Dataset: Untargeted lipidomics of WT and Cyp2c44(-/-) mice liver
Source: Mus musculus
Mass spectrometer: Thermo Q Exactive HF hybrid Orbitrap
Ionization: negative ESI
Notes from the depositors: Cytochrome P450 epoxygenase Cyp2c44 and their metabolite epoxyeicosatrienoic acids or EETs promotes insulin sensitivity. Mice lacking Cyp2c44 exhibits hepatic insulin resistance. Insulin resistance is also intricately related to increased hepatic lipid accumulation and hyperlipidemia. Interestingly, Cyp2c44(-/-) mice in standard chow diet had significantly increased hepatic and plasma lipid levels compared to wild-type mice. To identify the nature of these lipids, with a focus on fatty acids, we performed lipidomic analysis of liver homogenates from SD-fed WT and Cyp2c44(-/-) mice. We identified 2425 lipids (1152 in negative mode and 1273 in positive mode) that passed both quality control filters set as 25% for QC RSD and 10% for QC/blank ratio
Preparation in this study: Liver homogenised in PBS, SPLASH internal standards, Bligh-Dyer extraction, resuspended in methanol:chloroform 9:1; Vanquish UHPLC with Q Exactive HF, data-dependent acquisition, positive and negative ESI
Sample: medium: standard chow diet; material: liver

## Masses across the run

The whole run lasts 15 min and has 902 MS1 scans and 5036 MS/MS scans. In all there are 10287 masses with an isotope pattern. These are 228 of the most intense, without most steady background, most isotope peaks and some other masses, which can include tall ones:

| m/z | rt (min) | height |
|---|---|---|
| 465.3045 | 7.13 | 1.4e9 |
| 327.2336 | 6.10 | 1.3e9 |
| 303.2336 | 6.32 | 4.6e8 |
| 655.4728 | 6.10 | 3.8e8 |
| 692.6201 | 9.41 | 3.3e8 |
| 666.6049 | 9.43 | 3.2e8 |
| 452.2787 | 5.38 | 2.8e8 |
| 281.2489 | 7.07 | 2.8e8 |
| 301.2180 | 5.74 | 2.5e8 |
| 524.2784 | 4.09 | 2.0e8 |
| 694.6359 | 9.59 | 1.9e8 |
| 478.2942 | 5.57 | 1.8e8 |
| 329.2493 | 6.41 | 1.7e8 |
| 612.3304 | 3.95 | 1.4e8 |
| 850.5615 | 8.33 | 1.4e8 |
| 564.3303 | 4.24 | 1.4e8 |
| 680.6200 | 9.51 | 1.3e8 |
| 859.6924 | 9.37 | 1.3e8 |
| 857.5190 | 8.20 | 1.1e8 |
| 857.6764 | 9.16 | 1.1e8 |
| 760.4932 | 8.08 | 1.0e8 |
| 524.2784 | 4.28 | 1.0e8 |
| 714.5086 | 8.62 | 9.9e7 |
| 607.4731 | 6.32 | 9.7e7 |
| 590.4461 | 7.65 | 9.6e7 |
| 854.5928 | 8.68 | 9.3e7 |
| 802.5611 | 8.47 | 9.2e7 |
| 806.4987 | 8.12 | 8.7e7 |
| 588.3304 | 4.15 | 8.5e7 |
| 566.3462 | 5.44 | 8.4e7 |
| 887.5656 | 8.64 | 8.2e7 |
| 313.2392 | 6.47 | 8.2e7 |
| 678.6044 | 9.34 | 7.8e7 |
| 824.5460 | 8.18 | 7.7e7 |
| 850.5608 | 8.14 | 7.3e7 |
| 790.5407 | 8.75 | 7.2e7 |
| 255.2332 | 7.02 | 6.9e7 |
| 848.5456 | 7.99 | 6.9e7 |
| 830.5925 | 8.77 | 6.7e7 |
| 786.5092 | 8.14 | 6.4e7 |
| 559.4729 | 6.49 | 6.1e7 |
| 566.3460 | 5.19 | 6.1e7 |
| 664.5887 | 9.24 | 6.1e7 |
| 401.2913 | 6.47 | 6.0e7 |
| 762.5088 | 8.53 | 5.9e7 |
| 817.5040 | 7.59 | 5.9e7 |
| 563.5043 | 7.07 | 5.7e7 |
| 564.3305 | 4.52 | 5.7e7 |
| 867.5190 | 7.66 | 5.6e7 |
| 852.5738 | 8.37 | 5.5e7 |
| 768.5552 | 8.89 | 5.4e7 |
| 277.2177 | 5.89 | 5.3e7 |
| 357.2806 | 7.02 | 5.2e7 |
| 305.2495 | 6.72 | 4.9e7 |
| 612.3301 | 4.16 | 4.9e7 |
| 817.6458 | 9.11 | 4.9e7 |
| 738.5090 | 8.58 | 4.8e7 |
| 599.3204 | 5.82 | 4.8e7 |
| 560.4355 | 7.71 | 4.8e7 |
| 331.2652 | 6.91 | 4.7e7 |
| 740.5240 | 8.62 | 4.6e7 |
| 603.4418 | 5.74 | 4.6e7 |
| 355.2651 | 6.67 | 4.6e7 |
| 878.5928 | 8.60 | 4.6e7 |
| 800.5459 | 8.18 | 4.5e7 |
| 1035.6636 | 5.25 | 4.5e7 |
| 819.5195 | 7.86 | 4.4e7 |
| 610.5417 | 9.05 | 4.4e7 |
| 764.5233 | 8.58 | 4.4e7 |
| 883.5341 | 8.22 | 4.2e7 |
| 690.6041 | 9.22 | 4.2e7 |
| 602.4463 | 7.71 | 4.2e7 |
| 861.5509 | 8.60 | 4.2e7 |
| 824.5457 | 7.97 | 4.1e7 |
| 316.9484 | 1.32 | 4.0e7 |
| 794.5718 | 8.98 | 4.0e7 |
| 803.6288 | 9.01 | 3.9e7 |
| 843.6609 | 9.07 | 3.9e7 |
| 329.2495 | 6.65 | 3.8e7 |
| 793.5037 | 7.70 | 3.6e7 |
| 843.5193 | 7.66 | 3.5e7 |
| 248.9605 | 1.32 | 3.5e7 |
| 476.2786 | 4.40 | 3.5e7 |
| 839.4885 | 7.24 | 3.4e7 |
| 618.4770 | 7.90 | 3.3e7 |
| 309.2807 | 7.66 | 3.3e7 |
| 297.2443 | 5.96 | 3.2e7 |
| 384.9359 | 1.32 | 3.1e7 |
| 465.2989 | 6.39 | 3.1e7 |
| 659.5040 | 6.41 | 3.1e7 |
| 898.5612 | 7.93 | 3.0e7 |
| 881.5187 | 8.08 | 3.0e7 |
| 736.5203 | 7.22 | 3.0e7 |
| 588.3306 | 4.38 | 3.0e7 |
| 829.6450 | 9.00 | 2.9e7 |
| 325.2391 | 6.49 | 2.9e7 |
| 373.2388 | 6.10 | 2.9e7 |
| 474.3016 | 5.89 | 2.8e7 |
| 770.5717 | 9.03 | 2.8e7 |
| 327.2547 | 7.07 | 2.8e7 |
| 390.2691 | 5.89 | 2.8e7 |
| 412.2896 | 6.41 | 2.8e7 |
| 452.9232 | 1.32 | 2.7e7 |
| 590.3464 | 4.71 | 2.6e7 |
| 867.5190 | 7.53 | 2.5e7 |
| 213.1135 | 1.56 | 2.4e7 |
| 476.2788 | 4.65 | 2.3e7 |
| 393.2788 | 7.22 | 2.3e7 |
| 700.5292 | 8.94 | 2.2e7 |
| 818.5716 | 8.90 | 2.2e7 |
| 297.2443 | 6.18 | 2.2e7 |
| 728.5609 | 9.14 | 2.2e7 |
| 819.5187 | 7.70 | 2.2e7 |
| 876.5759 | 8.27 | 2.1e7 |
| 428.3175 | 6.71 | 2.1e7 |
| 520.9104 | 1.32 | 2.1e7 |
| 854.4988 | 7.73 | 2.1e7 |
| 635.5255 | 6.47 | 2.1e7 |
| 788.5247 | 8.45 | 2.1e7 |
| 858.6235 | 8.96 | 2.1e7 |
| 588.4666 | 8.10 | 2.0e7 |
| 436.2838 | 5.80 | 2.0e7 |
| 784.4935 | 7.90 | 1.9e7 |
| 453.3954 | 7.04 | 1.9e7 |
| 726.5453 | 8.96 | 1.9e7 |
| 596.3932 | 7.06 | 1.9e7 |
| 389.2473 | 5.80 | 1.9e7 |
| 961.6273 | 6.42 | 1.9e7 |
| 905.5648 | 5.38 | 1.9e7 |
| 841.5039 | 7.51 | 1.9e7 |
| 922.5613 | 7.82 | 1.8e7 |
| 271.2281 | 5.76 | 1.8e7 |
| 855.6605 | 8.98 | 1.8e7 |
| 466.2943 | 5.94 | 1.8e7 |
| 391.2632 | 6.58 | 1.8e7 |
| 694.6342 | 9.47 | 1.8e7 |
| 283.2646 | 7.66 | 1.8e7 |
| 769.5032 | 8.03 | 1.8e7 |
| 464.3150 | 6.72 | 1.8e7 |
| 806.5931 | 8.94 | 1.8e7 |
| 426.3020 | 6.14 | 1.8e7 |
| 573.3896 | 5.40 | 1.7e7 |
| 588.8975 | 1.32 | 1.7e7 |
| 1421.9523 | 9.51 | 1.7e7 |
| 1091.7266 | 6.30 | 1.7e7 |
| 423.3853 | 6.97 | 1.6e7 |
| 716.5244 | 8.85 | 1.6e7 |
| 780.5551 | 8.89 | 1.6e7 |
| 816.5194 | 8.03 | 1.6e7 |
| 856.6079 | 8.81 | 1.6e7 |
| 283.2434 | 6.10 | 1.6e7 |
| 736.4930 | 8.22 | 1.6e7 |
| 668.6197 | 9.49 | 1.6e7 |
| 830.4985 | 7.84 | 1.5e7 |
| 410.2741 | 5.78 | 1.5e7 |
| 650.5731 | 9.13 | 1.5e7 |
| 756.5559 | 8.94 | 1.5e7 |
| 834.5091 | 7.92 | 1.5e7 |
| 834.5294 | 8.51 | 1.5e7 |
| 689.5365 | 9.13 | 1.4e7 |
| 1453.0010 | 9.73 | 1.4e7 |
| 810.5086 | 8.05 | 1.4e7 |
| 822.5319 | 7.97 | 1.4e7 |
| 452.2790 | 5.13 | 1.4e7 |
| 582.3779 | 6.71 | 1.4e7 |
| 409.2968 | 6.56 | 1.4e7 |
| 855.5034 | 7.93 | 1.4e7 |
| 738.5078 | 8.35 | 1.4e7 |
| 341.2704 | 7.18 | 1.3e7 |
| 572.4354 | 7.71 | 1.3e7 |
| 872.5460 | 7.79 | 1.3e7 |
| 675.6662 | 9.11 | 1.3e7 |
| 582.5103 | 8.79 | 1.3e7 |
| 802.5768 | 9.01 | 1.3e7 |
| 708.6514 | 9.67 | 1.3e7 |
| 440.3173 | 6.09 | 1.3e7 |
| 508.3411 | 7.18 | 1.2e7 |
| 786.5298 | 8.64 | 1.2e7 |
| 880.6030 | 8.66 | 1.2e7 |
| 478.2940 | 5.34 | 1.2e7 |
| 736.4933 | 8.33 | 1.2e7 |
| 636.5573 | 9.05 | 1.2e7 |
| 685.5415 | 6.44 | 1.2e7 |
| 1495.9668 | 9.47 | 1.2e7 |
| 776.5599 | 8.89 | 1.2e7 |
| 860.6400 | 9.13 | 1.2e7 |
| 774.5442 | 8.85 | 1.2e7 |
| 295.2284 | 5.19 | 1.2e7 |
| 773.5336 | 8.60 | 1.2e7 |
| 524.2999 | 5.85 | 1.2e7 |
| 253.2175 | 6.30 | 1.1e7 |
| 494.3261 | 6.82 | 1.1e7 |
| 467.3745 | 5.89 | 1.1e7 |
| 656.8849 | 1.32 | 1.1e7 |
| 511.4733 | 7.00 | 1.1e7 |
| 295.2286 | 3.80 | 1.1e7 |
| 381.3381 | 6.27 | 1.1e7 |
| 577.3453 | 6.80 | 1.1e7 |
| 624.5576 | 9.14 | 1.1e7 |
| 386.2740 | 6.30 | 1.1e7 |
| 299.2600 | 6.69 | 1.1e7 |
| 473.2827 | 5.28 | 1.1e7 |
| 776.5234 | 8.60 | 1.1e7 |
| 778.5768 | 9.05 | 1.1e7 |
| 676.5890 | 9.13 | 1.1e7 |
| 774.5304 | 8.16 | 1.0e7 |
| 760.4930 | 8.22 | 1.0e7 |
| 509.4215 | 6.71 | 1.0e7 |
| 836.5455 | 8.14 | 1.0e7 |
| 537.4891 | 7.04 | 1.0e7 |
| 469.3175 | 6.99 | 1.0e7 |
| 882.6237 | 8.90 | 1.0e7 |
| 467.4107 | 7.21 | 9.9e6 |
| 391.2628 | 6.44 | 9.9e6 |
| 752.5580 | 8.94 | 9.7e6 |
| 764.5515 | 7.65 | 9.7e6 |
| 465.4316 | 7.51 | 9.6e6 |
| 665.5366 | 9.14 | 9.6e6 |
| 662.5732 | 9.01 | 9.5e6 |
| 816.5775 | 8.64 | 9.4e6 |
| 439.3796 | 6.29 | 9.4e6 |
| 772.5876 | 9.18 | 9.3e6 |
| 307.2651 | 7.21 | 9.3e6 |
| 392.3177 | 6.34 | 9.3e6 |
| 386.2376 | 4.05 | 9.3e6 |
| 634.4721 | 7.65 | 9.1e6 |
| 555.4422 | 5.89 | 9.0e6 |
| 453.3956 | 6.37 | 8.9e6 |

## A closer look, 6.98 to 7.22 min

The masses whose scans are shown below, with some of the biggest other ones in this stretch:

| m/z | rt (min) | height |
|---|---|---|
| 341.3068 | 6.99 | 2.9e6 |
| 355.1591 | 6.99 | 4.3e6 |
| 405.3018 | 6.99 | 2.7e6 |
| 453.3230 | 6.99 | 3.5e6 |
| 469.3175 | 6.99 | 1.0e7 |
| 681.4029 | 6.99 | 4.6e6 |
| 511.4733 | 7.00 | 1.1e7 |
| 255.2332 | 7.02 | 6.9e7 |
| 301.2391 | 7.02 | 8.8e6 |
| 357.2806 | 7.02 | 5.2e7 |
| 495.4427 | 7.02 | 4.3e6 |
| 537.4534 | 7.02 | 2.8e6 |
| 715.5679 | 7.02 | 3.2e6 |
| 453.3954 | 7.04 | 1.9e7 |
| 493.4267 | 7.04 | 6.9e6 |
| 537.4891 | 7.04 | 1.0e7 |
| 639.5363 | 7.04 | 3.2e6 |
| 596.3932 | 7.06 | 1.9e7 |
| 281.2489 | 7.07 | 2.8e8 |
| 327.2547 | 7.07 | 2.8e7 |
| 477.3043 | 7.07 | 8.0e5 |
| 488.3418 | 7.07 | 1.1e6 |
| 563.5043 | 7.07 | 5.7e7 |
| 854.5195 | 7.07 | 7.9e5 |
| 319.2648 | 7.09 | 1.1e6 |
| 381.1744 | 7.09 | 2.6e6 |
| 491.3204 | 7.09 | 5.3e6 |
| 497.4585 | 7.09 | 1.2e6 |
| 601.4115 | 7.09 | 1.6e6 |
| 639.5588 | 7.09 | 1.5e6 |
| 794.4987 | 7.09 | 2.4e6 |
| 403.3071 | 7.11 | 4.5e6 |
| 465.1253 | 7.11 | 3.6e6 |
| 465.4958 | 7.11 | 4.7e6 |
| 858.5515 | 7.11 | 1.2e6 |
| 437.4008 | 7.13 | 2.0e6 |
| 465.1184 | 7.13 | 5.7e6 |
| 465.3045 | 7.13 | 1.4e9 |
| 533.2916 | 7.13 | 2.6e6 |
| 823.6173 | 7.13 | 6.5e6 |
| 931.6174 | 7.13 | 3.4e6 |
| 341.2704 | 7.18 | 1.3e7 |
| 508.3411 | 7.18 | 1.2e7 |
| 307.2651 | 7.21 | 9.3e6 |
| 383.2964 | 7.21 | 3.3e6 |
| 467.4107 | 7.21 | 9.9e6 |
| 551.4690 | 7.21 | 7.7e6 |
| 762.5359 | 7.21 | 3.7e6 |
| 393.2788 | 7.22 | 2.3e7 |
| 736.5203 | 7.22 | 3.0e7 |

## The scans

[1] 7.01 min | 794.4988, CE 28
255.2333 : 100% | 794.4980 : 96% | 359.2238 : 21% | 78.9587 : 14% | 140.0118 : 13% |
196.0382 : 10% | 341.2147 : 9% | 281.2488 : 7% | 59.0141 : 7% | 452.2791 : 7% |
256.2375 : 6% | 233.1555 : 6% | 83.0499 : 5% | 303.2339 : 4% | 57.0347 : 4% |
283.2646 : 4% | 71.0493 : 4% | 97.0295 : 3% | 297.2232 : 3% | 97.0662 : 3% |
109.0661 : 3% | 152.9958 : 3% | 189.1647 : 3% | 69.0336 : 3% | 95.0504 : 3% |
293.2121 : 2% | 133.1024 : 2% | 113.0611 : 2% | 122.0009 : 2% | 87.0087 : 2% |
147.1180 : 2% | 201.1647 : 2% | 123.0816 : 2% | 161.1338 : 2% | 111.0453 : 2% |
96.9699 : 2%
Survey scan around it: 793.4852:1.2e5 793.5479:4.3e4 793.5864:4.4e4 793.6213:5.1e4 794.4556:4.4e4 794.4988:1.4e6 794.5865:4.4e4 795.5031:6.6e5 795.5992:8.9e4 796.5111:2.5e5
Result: Ion C43H73NO10P-, likely [M-H]- of C43H74NO10P; structure open. Class: Glycerophospholipids.
Fragment ions:
  59.0141 C2H3O2-
  78.9587 O3P-
  83.0499 C5H7O-
  140.0118 C2H7NO4P-
  196.0382 C5H11NO5P-
  233.1555 C15H21O2-
  255.2333 C16H31O2-
  281.2488 C18H33O2-
  303.2339 C20H31O2-
  359.2238 C22H31O4-
  452.2791 C21H43NO7P-
  794.4980 C43H73NO10P- (precursor)

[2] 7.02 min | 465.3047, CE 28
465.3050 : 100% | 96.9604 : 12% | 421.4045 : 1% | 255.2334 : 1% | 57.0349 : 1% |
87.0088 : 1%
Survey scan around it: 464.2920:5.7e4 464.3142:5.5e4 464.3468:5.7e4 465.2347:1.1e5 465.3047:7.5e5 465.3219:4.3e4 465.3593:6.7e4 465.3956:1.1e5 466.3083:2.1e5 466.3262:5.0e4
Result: [M-H]- of C27H46O4S; a weak lead is cholesterol sulfate, CC(C)CCCC(C)C1CCC2C3CC=C4CC(OS(=O)(=O)O)CCC4(C)C3CCC12C or something close to it. Class: Steroids and steroid derivatives.
Chance of each structure for C27H46O4S [M-H]-:
  cholesterol sulfate, CC(C)CCCC(C)C1CCC2C3CC=C4CC(OS(=O)(=O)O)CCC4(C)C3CCC12C: 0.41
  CC(CCC(C)(C)C)C1CCC2C3CC=C4CC(OS(=O)(=O)O)CCC4(C)C3CCC12C: 0.09
  CC(C)CCCC(C)C1CC2C3CC=C4CC(OS(=O)(=O)O)CCC4(C)C3CCC2(C)C1: 0.07
  CCCCCCCCC1CCC2C3CC=C4CC(OS(=O)(=O)O)CCC4(C)C3CCC12C: 0.03
  5a-cholest-7-en-3b-ol sulfate, CC(C)CCCC(C)C1CCC2C3=CCC4CC(OS(=O)(=O)O)CCC4(C)C3CCC21C: 0.03
  other: 0.37
Fragment ions:
  57.0349 C3H5O-
  87.0088 C3H3O3-
  96.9604 HO4S-
  255.2334 C16H31O2-
  465.3050 C27H45O4S- (precursor)

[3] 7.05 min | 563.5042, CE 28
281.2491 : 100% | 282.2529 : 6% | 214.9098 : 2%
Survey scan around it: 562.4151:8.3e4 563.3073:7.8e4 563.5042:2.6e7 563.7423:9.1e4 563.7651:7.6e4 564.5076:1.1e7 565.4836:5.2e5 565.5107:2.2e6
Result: Tentative composition C36H67O4-.
Fragment ions:
  281.2491 C18H33O2-

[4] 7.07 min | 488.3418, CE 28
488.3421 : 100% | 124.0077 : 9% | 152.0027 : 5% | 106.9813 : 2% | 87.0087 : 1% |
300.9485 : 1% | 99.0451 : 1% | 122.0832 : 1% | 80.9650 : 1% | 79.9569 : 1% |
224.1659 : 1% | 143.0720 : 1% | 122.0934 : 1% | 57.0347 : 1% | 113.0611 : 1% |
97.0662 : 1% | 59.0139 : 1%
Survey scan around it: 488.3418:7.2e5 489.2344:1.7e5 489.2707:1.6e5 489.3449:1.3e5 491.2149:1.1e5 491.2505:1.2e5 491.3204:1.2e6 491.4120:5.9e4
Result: Tentatively the lipid FA 24:1;O amide of taurine (C26H51NO5S, [M-H]-).
Fragment ions:
  57.0347 C3H5O-
  59.0139 C2H3O2-
  80.9650 HO3S-
  87.0087 C3H3O3-
  97.0662 C6H9O-
  99.0451 C5H7O2-
  106.9813 C2H3O3S-
  113.0611 C6H9O2-
  122.0832 C4H12NO3-
  124.0077 C2H6NO3S-
  143.0720 C7H11O3-
  152.0027 C3H6NO4S-
  224.1659 C13H22NO2-
  488.3421 C26H50NO5S- (precursor)

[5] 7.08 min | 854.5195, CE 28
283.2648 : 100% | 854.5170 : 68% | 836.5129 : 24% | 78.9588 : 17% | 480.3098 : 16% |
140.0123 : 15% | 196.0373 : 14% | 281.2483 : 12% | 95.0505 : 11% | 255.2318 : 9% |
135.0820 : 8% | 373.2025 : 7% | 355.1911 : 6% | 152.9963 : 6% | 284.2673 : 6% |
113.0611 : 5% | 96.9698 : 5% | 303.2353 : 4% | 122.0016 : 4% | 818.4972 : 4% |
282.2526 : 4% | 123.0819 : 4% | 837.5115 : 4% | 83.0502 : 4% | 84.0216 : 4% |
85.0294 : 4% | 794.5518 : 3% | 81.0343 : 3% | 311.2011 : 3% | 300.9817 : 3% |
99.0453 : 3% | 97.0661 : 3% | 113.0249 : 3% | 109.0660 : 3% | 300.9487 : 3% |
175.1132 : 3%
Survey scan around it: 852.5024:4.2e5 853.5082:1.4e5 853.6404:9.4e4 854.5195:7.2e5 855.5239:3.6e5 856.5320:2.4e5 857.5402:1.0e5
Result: Tentatively the lipid PE 40:6;O4 (C45H78NO12P, [M-H]-).
Fragment ions:
  78.9588 O3P-
  95.0505 C6H7O-
  96.9698 H2O4P-
  113.0611 C6H9O2-
  122.0016 C2H5NO3P-
  135.0820 C9H11O-
  140.0123 C2H7NO4P-
  152.9963 C3H6O5P-
  196.0373 C9H8O5-•
  281.2483 C18H33O2-
  283.2648 C18H35O2-
  373.2025 C22H29O5-
  480.3098 C23H47NO7P-
  836.5129 C45H75NO11P- (loss of H2O)
  854.5170 C45H77NO12P- (precursor)

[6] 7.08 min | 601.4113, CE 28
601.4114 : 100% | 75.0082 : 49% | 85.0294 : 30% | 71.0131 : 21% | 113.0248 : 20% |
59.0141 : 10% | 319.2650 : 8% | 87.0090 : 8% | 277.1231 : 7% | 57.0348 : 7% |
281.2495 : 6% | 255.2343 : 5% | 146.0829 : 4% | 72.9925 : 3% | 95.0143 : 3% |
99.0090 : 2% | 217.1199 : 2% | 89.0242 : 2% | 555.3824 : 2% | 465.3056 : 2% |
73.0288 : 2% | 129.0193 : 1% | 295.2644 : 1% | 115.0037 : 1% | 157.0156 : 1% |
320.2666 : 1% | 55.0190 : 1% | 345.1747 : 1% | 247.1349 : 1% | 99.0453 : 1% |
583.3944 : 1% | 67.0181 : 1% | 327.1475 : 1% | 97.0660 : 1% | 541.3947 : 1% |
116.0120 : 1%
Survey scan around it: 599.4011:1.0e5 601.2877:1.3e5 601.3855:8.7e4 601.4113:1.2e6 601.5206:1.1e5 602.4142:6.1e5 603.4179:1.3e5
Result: Tentative composition C36H57O7-.
Fragment ions:
  57.0348 C3H5O-
  59.0141 C2H3O2-
  71.0131 C3H3O2-
  72.9925 C2HO3-
  75.0082 C2H3O3-
  85.0294 C4H5O2-
  87.0090 C3H3O3-
  95.0143 C5H3O2-
  113.0248 C5H5O3-
  255.2343 C16H31O2-
  277.1231 C19H17O2-
  281.2495 C18H33O2-
  319.2650 C21H35O2-
  601.4114 C36H57O7- (precursor)

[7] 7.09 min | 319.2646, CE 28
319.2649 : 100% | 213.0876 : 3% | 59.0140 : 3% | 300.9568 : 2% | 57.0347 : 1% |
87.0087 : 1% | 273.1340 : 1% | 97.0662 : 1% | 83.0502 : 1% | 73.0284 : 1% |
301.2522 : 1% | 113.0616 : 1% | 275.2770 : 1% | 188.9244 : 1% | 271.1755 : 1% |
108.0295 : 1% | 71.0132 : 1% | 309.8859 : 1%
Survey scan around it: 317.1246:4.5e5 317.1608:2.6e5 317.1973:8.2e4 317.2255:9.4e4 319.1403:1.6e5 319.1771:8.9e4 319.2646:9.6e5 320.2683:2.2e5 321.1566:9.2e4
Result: Appears at about the same time as scan 6, whose fragments include this mass, so it may be a piece formed before the scan. Going by this scan only: Tentative composition C21H35O2-.

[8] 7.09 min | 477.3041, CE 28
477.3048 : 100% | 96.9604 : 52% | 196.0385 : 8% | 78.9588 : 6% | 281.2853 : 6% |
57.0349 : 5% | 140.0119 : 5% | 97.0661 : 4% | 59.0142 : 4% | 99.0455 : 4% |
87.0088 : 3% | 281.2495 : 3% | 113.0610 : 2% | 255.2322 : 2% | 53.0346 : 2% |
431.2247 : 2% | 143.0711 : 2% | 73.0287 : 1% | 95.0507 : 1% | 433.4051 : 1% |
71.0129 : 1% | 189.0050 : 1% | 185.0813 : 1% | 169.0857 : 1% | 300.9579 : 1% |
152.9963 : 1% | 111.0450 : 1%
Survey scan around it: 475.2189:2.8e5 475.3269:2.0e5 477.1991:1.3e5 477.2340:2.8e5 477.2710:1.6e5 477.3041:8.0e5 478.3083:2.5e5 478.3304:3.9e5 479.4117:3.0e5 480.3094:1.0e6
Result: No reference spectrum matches. Candidate ion formulas, none certain: C28H45O4S-, score 0.46. Fragments with one fitting formula: 99.0455 C5H7O2-, 97.0661 C6H9O-, 87.0088 C3H3O3-, 59.0142 C2H3O2-, 57.0349 C3H5O-.

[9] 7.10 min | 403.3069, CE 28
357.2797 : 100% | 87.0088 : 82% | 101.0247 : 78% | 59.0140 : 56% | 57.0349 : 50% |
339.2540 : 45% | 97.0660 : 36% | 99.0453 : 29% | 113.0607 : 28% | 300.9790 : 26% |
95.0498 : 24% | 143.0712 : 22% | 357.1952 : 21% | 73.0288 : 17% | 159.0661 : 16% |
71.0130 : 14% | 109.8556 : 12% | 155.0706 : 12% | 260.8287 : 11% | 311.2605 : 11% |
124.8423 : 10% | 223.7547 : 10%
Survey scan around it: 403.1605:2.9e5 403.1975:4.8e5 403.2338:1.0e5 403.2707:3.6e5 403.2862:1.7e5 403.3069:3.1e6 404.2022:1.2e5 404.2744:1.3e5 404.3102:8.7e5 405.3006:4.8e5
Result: Tentative composition C22H43O6-.
Fragment ions:
  57.0349 C3H5O-
  59.0140 C2H3O2-
  71.0130 C3H3O2-
  73.0288 C3H5O2-
  87.0088 C3H3O3-
  95.0498 C6H7O-
  97.0660 C6H9O-
  99.0453 C5H7O2-
  101.0247 C4H5O3-
  113.0607 C6H9O2-
  143.0712 C7H11O3-
  159.0661 C7H11O4-
  311.2605 C19H35O3- (loss of C3H8O3)
  339.2540 C20H35O4-

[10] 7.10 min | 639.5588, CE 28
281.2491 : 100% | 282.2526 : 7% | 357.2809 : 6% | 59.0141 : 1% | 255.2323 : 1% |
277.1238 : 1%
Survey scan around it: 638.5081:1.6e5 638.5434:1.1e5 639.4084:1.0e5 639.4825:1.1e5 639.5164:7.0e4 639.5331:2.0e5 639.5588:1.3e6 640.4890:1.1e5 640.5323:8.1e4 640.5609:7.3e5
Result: Tentative composition C39H75O6-.
Fragment ions:
  281.2491 C18H33O2-

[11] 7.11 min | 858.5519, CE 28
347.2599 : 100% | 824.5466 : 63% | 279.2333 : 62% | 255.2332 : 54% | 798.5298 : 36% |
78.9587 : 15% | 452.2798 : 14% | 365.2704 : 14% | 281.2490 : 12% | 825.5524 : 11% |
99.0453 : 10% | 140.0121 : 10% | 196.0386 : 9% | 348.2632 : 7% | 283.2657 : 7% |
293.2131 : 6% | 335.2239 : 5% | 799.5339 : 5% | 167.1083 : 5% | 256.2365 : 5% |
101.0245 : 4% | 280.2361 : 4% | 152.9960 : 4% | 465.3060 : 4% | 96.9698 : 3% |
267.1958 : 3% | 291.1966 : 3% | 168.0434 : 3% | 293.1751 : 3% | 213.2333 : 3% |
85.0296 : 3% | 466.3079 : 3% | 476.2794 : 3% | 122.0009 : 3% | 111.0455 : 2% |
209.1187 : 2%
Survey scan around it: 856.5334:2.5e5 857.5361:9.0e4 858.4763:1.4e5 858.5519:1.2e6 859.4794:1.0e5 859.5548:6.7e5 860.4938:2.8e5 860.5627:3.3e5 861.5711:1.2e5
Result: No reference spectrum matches. Formula: undetermined. Neutral losses: C2H4O2 to 798.5298. Fragments with one fitting formula: 99.0453 C5H7O2-.

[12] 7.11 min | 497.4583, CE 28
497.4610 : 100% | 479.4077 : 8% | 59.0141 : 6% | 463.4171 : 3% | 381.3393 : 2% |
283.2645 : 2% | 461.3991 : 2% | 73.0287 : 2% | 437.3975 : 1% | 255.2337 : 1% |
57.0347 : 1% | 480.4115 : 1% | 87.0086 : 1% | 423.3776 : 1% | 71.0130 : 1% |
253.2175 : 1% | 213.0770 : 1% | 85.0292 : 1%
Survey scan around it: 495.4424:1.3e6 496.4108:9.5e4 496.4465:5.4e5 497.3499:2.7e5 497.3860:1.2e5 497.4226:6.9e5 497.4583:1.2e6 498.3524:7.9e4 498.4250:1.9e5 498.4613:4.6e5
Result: Ion C31H61O4-, likely [M-H]- of C31H62O4; structure open.
Fragment ions:
  57.0347 C3H5O-
  59.0141 C2H3O2-
  71.0130 C3H3O2-
  73.0287 C3H5O2-
  85.0292 C4H5O2-
  87.0086 C3H3O3-
  253.2175 C16H29O2-
  255.2337 C16H31O2-
  283.2645 C18H35O2-
  381.3393 C24H45O3- (loss of C7H16O)
  463.4171 C30H55O3-
  497.4610 C31H61O4- (precursor)

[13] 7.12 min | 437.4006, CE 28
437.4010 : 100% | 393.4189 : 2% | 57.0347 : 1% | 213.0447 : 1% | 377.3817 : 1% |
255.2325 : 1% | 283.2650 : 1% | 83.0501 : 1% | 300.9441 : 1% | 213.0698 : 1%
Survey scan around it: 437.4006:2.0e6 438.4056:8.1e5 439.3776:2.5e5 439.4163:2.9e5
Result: The ion is C28H53O3-.

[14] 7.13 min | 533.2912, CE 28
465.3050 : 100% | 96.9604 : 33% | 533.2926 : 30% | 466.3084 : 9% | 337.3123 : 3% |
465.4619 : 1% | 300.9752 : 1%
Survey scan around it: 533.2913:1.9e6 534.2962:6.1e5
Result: Elutes with scan 2, and together they fit one molecule, C27H46O4S, as [M-H]- there and [M-H+HCOONa]- here. [M-H+HCOONa]- of C27H46O4S; a weak lead is cholesterol sulfate, CC(C)CCCC(C)C1CCC2C3CC=C4CC(OS(=O)(=O)O)CCC4(C)C3CCC12C or something close to it. Class: Steroids and steroid derivatives. This ion alone may not settle the call.
Fragment ions:
  96.9604 HO4S-
  465.3050 C27H45O4S- (loss of CHNaO2)
  533.2926 C28H46NaO6S- (precursor)

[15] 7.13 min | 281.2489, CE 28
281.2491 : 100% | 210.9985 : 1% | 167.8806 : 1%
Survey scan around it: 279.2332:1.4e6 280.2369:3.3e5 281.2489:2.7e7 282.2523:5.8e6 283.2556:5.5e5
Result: The ion is C18H33O2-. This ion alone may not settle the call.

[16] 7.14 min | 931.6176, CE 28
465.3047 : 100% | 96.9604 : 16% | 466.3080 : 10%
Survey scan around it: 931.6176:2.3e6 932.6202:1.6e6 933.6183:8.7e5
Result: Elutes with scan 2, and the two masses fit one molecule, C27H46O4S, as [M-H]- there and [2M-H]- here. The ion is then C54H91O8S2-.
Fragment ions:
  96.9604 HO4S-
  465.3047 C27H45O4S-

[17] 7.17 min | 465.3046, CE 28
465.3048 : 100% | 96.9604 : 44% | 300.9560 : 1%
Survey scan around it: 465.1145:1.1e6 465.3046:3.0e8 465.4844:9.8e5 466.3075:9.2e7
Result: [M-H]- of C27H46O4S; a weak lead is cholesterol sulfate, CC(C)CCCC(C)C1CCC2C3CC=C4CC(OS(=O)(=O)O)CCC4(C)C3CCC12C or something close to it. Class: Steroids and steroid derivatives. This scan alone may not settle the call.
Chance of each structure for C27H46O4S [M-H]-:
  cholesterol sulfate, CC(C)CCCC(C)C1CCC2C3CC=C4CC(OS(=O)(=O)O)CCC4(C)C3CCC12C: 0.37
  CC(C)CCCC(C)C1CC2C3CC=C4CC(OS(=O)(=O)O)CCC4(C)C3CCC2(C)C1: 0.08
  CC(CCC(C)(C)C)C1CCC2C3CC=C4CC(OS(=O)(=O)O)CCC4(C)C3CCC12C: 0.08
  CC(C)CCCC(C)C1CCC2C3CC=C4CCCC(OS(=O)(=O)O)C4(C)C3CCC12C: 0.04
  5a-cholest-7-en-3b-ol sulfate, CC(C)CCCC(C)C1CCC2C3=CCC4CC(OS(=O)(=O)O)CCC4(C)C3CCC21C: 0.03
  other: 0.40
Fragment ions:
  96.9604 HO4S-
  465.3048 C27H45O4S- (precursor)

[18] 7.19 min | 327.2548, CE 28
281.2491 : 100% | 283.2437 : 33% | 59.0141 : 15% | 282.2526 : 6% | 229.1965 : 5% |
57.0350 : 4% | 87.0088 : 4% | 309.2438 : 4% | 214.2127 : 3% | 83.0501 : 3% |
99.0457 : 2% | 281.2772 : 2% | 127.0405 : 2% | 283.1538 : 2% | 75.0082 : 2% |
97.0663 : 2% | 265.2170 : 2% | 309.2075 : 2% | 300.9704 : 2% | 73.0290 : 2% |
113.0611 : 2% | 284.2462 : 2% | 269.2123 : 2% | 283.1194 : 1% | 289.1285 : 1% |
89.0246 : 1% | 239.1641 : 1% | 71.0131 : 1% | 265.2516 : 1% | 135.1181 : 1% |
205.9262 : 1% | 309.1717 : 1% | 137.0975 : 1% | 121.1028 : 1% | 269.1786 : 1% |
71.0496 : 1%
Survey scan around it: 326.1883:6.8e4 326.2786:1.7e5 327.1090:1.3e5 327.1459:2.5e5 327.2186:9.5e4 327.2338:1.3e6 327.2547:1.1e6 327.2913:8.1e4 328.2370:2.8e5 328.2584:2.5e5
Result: The ion is C19H35O4-. Class: Fatty Acyls.
Fragment ions:
  59.0141 C2H3O2-
  229.1965 C17H25-
  281.2491 C18H33O2- (loss of CH2O2)

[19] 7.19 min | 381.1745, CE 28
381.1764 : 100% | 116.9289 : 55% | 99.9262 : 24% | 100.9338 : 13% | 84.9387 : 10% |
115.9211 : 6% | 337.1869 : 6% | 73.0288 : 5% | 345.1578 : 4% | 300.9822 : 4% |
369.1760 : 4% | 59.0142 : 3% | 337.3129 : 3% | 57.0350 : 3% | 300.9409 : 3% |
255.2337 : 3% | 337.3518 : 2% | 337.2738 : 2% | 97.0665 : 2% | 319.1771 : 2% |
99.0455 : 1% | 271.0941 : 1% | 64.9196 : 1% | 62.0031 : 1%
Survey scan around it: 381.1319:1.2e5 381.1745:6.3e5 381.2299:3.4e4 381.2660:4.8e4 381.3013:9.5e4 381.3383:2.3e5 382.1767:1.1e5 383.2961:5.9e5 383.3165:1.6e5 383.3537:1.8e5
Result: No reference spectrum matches. Formula: undetermined. Fragments with one fitting formula: 59.0142 C2H3O2-, 57.0350 C3H5O-.

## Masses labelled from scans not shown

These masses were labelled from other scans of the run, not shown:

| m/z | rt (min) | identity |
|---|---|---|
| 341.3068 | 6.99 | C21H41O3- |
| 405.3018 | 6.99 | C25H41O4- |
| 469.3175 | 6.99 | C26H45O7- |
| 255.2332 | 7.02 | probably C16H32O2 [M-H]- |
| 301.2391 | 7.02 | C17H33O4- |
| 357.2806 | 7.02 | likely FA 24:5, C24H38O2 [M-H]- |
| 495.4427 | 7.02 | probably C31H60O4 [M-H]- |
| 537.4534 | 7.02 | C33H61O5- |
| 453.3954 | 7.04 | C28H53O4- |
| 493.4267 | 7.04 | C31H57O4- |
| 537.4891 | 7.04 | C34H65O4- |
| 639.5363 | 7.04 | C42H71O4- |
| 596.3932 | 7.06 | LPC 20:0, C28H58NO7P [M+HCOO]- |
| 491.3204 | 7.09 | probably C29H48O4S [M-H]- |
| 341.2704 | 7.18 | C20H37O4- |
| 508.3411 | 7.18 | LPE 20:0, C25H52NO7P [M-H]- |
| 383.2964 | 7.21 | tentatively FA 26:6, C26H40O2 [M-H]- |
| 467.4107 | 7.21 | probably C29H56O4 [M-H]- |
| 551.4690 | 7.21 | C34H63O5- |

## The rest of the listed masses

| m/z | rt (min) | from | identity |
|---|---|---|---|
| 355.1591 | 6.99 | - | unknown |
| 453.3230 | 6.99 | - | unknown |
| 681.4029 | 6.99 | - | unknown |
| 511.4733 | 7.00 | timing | probably [2M-H]- of the molecule that gives 255.2332 (C16H32O2) |
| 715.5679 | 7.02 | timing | probably [2M-H]- of the molecule that gives 357.2806 (likely FA 24:5) |
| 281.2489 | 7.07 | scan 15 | probably C18H33O2- |
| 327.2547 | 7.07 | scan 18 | C19H35O4- |
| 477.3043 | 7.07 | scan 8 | unknown |
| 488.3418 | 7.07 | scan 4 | tentatively FA 24:1;O amide of taurine, C26H51NO5S [M-H]- |
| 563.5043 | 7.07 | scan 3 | tentatively C36H67O4- |
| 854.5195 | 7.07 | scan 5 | tentatively PE 40:6;O4, C45H78NO12P [M-H]- |
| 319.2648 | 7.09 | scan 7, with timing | C21H35O2-, probably an in-source fragment of the molecule that gives 601.4115 (tentatively C36H57O7-) |
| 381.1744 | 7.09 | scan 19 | unknown |
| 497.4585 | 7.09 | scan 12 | probably C31H62O4 [M-H]- |
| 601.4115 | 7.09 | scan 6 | tentatively C36H57O7- |
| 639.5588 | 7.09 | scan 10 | tentatively C39H75O6- |
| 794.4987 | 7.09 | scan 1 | probably C43H74NO10P [M-H]- |
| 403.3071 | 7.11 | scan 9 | tentatively C22H43O6- |
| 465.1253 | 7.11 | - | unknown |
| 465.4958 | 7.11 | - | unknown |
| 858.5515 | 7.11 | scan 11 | unknown |
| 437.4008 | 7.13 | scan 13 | probably C28H53O3- |
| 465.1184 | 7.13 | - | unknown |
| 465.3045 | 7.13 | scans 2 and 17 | tentatively cholesterol sulfate or an isomer, C27H46O4S [M-H]- |
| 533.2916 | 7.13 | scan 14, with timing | probably [M-H+HCOONa]- of the molecule that gives 465.3045 (tentatively cholesterol sulfate or an isomer) |
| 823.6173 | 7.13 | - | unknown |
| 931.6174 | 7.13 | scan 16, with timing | probably [2M-H]- of the molecule that gives 465.3045 (tentatively cholesterol sulfate or an isomer) |
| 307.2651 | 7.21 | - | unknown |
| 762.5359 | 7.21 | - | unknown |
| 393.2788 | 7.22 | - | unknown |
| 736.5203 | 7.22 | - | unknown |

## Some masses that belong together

- At 7.02 min, 2 masses probably come from one molecule, likely FA 24:5 (C24H38O2): 357.2806 [M-H]- and 715.5679 [2M-H]-.
- At 7.02 min, 2 masses probably come from one molecule, C16H32O2: 255.2332 [M-H]- and 511.4733 [2M-H]-.
- At 7.13 min, 3 masses probably come from one molecule, tentatively cholesterol sulfate or an isomer (C27H46O4S): 465.3045 [M-H]-, 533.2916 [M-H+HCOONa]- and 931.6174 [2M-H]-.